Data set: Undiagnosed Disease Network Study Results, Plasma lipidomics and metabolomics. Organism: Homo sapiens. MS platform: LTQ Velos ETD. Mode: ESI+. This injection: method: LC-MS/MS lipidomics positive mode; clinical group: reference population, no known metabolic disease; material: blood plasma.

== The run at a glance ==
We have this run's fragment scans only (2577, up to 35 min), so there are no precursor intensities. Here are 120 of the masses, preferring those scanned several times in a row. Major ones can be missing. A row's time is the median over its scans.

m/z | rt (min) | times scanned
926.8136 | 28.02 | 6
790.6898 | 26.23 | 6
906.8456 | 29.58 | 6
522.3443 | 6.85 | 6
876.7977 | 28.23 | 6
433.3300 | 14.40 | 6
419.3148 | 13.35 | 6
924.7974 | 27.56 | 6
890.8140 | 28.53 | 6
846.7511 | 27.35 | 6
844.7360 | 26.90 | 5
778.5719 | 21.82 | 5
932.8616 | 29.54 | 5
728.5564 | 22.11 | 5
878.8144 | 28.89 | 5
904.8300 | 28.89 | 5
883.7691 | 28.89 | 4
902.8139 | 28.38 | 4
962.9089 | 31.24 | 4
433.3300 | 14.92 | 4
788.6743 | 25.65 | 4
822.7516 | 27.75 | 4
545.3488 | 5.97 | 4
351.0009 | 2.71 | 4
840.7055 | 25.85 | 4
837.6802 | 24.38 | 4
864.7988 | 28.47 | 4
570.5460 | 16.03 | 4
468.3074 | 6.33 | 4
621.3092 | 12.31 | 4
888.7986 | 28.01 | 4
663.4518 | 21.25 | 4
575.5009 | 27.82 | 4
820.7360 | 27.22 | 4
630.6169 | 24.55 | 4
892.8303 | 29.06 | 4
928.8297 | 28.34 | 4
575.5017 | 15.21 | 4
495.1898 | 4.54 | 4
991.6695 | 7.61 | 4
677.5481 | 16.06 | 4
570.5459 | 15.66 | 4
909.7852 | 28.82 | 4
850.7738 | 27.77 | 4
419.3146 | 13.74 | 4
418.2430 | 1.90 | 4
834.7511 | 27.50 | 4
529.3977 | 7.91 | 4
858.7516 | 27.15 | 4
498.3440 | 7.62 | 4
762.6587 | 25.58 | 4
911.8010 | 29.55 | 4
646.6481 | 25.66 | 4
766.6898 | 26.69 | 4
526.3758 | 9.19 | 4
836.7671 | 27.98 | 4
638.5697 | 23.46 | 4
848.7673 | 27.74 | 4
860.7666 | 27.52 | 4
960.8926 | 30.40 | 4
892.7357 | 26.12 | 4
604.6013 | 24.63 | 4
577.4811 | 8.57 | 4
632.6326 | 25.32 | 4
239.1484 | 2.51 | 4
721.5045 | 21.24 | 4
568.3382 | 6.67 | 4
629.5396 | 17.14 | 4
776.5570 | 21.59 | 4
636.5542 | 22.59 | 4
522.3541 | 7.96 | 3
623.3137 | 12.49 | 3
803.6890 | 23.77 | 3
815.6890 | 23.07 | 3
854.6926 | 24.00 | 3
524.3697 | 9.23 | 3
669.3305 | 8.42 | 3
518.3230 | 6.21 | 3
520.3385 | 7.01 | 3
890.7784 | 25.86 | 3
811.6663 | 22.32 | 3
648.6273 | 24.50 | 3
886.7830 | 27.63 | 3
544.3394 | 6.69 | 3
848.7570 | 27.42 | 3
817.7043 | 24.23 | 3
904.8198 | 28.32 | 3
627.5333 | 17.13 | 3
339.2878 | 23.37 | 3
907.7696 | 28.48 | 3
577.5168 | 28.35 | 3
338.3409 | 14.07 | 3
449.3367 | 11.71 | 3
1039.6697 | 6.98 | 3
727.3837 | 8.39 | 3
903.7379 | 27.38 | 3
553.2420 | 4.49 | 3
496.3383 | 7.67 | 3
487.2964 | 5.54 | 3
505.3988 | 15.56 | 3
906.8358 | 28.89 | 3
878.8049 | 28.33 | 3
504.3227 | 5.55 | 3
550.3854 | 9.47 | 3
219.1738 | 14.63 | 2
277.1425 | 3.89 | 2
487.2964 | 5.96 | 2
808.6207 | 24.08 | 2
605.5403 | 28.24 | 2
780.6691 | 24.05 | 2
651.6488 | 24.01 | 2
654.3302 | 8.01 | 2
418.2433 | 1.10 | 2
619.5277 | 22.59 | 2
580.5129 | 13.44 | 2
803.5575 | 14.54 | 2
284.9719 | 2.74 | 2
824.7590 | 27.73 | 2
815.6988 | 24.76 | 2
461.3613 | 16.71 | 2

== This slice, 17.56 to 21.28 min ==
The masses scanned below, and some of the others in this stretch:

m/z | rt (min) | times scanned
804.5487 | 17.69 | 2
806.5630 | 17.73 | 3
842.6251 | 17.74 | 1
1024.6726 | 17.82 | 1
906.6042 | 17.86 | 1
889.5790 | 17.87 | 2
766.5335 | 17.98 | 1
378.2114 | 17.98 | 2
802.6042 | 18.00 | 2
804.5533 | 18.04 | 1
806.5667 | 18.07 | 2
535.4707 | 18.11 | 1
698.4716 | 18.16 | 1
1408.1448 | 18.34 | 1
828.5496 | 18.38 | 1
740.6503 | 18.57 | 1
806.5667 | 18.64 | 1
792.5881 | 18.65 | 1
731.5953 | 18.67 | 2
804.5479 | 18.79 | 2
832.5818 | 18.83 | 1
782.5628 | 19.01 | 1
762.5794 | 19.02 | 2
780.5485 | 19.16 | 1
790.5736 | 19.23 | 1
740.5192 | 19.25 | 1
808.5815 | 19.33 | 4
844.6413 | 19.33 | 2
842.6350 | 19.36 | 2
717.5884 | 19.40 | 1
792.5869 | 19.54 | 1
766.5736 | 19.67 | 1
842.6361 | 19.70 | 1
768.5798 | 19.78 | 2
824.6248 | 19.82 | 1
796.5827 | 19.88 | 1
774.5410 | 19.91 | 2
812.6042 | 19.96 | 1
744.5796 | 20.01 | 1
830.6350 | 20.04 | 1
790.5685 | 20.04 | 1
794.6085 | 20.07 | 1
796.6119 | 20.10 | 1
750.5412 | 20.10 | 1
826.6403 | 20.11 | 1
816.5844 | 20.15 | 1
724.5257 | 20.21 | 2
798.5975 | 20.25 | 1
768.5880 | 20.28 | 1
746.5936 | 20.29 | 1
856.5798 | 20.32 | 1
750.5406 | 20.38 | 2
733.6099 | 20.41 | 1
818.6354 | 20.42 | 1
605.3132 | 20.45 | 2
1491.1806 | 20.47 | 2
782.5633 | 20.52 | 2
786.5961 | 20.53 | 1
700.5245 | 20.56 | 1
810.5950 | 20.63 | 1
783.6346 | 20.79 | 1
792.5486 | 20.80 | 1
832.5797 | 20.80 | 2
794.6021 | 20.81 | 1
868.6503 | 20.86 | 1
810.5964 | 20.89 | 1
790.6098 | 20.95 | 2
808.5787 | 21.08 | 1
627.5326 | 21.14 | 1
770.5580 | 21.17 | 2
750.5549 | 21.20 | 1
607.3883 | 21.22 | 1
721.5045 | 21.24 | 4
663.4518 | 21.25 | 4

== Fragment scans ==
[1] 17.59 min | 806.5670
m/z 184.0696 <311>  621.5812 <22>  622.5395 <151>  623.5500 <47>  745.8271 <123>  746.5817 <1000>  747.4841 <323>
Ion C46H81NO8P+, likely [M+H]+ of C46H80NO8P; structure open. Class: Glycerophospholipids. This scan alone may not settle the call.
Annotated peaks:
  623.5500 C39H76O3P+ loss of C7H5NO5
  622.5395 C38H72NO5+ loss of C8H9O3P

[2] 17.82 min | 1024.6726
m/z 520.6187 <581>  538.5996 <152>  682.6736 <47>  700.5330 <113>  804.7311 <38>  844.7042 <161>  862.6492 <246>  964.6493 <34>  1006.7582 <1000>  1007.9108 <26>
Ion formula probably C52H98NO18+. This scan alone may not settle the call. Some main peaks are unassigned, so the spectrum may be mixed.

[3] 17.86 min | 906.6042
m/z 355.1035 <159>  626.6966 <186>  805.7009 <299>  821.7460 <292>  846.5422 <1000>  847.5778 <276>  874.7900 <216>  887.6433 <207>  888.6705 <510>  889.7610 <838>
Ion formula probably C47H89NO13P+.

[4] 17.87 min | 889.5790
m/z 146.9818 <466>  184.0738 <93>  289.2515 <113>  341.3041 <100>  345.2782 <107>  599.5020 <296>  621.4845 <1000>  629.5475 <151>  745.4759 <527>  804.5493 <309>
A weak lead: PI 38:3, C47H85O13P, [M+H]+. This scan alone may not settle the call.
Annotated peaks:
  804.5493 C43H81O11P+•
  629.5475 C41H73O4+
  621.4845 C34H70O7P+
  599.5020 C39H67O4+
  345.2782 C23H37O2+
  341.3041 C21H41O3+
  289.2515 C20H33O+

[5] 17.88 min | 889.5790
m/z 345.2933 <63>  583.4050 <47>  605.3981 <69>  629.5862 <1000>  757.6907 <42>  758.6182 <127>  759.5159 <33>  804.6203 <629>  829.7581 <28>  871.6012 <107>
Probably PI 38:3, C47H85O13P, as [M+H]+. This scan alone may not settle the call.
Annotated peaks:
  629.5862 C42H77O3+

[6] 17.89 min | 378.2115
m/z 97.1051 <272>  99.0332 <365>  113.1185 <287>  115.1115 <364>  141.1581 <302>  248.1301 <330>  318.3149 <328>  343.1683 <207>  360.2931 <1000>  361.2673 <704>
Ion formula probably C17H32NO8+. This scan alone may not settle the call.

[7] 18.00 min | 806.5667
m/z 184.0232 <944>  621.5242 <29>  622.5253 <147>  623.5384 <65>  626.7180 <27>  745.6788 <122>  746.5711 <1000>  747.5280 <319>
Ion formula probably C46H81NO8P+.

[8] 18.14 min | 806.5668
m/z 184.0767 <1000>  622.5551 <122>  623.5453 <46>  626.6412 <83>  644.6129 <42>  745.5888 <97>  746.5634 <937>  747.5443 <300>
Ion formula probably C46H81NO8P+. This scan alone may not settle the call.

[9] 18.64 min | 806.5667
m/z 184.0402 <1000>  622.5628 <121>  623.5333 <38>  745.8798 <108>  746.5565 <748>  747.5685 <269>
Ion formula probably C46H81NO8P+. This scan alone may not settle the call.

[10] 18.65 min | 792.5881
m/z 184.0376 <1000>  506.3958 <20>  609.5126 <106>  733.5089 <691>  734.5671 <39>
Ion formula probably C46H83NO7P+.

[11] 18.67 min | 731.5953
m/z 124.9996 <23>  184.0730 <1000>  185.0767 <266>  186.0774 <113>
A weak lead: SM 36:2;O2, C41H81N2O6P, [M+H]+. The selected precursor is its M+2 isotope peak.

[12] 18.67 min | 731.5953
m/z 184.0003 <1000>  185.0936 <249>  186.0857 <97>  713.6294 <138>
A weak lead: SM 36:2;O2, C41H81N2O6P, [M+H]+. The selected precursor is its M+2 isotope peak.

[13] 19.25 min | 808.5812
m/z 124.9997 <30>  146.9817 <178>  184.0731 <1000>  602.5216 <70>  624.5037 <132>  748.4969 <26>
A weak lead: PC 38:5, C46H82NO8P, [M+H]+.
Annotated peaks:
  184.0731 C5H15NO4P+

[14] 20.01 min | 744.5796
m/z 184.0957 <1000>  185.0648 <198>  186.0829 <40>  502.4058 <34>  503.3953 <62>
A weak lead: PC O-34:3, C42H80NO7P, [M+H]+. The selected precursor is its M+2 isotope peak.

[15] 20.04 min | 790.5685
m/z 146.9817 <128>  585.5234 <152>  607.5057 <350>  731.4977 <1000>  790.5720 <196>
Ion C44H82NNaO7P+, likely [M+Na]+ of C44H82NO7P; structure open. Class: Glycerophospholipids.
Annotated peaks:
  790.5720 C44H82NNaO7P+ precursor
  731.4977 C41H73NaO7P+ loss of C3H9N
  585.5234 C39H69O3+
  146.9817 C2H5NaO4P+

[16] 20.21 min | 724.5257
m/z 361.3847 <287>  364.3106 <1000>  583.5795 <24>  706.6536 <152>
Ion formula probably C41H75NO7P+. This scan alone may not settle the call.

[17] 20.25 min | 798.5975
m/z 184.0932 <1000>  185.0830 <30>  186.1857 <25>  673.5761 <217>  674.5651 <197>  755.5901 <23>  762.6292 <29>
Ion formula probably C45H85NO8P+. This scan alone may not settle the call.

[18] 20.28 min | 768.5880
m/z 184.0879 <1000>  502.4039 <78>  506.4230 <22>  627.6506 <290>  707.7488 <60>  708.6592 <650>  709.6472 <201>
Ion formula probably C44H83NO7P+. Some main peaks are unassigned, so the spectrum may be mixed.

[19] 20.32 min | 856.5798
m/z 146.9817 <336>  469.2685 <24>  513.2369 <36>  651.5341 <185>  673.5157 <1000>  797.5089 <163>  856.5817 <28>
A weak lead: PC 40:6, C48H84NO8P, [M+Na]+.
Annotated peaks:
  856.5817 C48H84NNaO8P+ precursor
  797.5089 C45H75NaO8P+ loss of C3H9N
  651.5341 C43H71O4+
  146.9817 C2H5NaO4P+

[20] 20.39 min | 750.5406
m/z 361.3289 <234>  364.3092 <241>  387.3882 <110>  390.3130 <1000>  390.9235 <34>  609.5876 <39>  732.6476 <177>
A weak lead: PE 38:4, C43H78NO8P, [M+H-H2O]+.
Annotated peaks:
  390.3130 C21H45NO3P+

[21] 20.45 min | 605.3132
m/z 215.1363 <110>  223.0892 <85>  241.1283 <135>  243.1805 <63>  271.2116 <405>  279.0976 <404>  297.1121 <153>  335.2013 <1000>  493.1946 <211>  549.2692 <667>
Composition C33H51O6P2+; not identified further. This scan alone may not settle the call.

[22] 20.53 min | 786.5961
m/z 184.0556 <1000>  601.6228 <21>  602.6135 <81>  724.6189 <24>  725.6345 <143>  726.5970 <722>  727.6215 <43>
Ion formula probably C44H85NO8P+. This scan alone may not settle the call. Some main peaks are unassigned, so the spectrum may be mixed.

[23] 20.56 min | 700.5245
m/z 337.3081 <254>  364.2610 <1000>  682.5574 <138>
Ion formula probably C39H75NO7P+.
Annotated peaks:
  364.2610 C18H39NO4P+

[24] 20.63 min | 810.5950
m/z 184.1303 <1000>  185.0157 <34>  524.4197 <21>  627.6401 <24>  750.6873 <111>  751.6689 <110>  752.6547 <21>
Ion formula probably C46H85NO8P+. This scan alone may not settle the call. Some main peaks are unassigned, so the spectrum may be mixed.

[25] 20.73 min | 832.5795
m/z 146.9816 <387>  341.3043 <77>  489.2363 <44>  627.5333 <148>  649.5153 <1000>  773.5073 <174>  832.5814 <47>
A weak lead: PC 38:4, C46H84NO8P, [M+Na]+.
Annotated peaks:
  832.5814 C46H84NNaO8P+ precursor
  773.5073 C43H75NaO8P+ loss of C3H9N
  489.2363 C25H39NaO6P+
  341.3043 C21H41O3+
  146.9816 C2H5NaO4P+

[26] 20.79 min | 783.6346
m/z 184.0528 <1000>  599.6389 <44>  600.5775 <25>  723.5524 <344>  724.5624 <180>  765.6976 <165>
Probably SM 40:3;O2, C45H87N2O6P, as [M+H]+. This scan alone may not settle the call.
Annotated peaks:
  724.5624 C42H79NO6P+ loss of C3H9N
  723.5524 C42H78NO6P+•

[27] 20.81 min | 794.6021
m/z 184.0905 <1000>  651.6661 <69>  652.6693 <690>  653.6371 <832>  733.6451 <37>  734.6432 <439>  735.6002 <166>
Ion formula probably C46H85NO7P+. This scan alone may not settle the call. Some main peaks are unassigned, so the spectrum may be mixed.

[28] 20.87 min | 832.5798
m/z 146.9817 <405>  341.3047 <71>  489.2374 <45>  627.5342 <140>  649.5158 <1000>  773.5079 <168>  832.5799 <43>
A weak lead: PC 38:4, C46H84NO8P, [M+Na]+.
Annotated peaks:
  832.5799 C46H84NNaO8P+ precursor
  773.5079 C43H75NaO8P+ loss of C3H9N
  627.5342 C41H71O4+
  489.2374 C25H39NaO6P+
  341.3047 C21H41O3+
  146.9817 C2H5NaO4P+

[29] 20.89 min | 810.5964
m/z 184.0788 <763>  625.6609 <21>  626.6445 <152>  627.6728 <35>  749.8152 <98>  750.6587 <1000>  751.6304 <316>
Ion formula probably C46H85NO8P+. Some main peaks are unassigned, so the spectrum may be mixed.

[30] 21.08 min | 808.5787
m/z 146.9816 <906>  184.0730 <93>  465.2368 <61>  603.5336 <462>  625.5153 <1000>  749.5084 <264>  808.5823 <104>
Ion C44H84NNaO8P+, likely [M+Na]+ of C44H84NO8P; structure open.
Annotated peaks:
  808.5823 C44H84NNaO8P+ precursor
  749.5084 C41H75NaO8P+ loss of C3H9N
  603.5336 C39H71O4+
  465.2368 C23H39NaO6P+
  146.9816 C2H5NaO4P+

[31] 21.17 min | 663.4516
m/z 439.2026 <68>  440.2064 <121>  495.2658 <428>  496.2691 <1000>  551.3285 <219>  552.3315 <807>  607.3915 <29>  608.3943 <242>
[M+H]+ of C42H63O4P, probably Tris(2,4-di-tert-butylphenyl)phosphate, CC(C)(C)c1ccc(OP(=O)(Oc2ccc(C(C)(C)C)cc2C(C)(C)C)Oc2ccc(C(C)(C)C)cc2C(C)(C)C)c(C(C)(C)C)c1.

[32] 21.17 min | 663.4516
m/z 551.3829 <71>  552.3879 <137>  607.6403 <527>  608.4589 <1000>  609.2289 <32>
Composition C42H64O4P+; not identified further. This scan alone may not settle the call. Some main peaks are unassigned, so the spectrum may be mixed.

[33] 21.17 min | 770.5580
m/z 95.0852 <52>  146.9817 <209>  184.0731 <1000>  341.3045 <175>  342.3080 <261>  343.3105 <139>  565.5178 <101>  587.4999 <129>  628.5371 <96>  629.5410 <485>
Precursor loses C2H8NO4P to 629.5410. By mass alone: 95.0852 C7H11+. No confident formula. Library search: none.

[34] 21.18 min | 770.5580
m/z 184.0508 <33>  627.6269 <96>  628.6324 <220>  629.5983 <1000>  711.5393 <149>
Ion formula probably C43H79NO8P+. The selected precursor is its M+2 isotope peak.

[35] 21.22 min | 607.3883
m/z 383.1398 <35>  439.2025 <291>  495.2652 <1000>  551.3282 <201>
Ion C38H56O4P+, likely [M+H]+ of C38H55O4P; structure open.
Annotated peaks:
  551.3282 C34H48O4P+ loss of C4H8
  495.2652 C30H40O4P+ loss of C8H16
  439.2025 C26H32O4P+ loss of C12H24
Ranked candidates for C38H55O4P [M+H]+:
  CC(C)(C)c1ccc(OP(=O)(Oc2ccc(C(C)(C)C)cc2C(C)(C)C)Oc2ccc(C(C)(C)C)cc2C(C)(C)C)cc1 (in silico) (0.16)
  (2-tert-butylphenyl) bis(2,4-ditert-butylphenyl) phosphate, CC(C)(C)c1ccc(OP(=O)(Oc2ccccc2C(C)(C)C)Oc2ccc(C(C)(C)C)cc2C(C)(C)C)c(C(C)(C)C)c1 (0.04)
  none of these (0.80)

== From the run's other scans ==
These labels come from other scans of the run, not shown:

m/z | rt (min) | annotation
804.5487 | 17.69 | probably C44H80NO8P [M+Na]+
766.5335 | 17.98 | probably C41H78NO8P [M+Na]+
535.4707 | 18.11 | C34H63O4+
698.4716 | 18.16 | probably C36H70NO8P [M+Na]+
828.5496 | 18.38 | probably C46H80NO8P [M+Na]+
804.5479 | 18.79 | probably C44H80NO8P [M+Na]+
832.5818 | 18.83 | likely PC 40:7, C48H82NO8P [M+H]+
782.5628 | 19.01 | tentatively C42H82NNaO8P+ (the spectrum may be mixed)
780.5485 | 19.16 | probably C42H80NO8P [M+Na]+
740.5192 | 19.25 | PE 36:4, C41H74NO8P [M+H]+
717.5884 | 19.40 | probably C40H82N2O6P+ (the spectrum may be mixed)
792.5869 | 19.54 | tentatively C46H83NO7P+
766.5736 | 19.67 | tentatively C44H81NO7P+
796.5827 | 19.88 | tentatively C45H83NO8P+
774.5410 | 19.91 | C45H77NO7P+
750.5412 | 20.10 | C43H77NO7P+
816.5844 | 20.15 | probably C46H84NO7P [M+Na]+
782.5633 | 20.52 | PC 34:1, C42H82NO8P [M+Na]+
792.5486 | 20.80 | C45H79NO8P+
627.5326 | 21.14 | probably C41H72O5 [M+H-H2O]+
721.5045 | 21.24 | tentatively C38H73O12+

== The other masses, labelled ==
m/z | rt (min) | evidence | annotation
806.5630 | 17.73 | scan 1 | probably C46H80NO8P [M+H]+
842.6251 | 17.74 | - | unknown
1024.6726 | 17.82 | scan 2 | tentatively C52H98NO18+ (the spectrum may be mixed)
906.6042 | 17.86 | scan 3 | tentatively C47H89NO13P+
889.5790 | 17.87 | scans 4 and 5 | likely PI 38:3, C47H85O13P [M+H]+
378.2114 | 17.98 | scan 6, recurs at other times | tentatively C17H32NO8+ (perhaps background, or a peak's tail)
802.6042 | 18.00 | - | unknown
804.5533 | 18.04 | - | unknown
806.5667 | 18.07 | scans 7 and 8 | tentatively C46H81NO8P+
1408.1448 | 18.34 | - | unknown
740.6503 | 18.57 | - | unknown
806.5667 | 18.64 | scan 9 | tentatively C46H81NO8P+
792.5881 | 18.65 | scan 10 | tentatively C46H83NO7P+
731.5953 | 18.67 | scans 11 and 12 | perhaps an isotope peak of C41H82N2O6P+
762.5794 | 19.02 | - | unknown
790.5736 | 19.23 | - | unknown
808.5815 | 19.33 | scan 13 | tentatively PC 38:5, C46H82NO8P [M+H]+
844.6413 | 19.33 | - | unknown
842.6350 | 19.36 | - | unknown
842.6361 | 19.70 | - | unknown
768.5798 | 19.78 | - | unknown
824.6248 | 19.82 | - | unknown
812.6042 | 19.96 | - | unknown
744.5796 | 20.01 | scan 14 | perhaps an isotope peak of C42H81NO7P+
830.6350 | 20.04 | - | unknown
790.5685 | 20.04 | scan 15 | probably C44H82NO7P [M+Na]+
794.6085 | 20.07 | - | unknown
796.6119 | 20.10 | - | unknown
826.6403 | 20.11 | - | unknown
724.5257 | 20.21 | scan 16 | tentatively C41H75NO7P+
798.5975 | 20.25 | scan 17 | tentatively C45H85NO8P+
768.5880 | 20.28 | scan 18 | tentatively C44H83NO7P+ (the spectrum may be mixed)
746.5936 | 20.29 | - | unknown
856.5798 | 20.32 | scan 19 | tentatively PC 40:6, C48H84NO8P [M+Na]+
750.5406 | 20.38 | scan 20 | tentatively PE 38:4, C43H78NO8P [M+H-H2O]+
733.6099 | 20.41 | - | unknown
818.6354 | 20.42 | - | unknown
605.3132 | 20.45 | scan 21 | probably C33H51O6P2+
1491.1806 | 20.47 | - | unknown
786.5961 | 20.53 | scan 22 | tentatively C44H85NO8P+ (the spectrum may be mixed)
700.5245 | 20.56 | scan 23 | tentatively C39H75NO7P+
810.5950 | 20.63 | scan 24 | tentatively C46H85NO8P+ (the spectrum may be mixed)
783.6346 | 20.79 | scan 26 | likely SM 40:3;O2, C45H87N2O6P [M+H]+
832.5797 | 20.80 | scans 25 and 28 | tentatively PC 38:4, C46H84NO8P [M+Na]+
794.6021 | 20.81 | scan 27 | tentatively C46H85NO7P+ (the spectrum may be mixed)
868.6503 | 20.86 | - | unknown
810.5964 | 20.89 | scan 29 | tentatively C46H85NO8P+ (the spectrum may be mixed)
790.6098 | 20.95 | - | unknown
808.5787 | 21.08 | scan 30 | probably C44H84NO8P [M+Na]+
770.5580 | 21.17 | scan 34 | perhaps an isotope peak of C43H79NO8P+
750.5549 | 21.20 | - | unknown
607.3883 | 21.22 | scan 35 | probably C38H55O4P [M+H]+
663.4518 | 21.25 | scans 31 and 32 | likely Tris(2,4-di-tert-butylphenyl)phosphate, C42H63O4P [M+H]+, usually a lab contaminant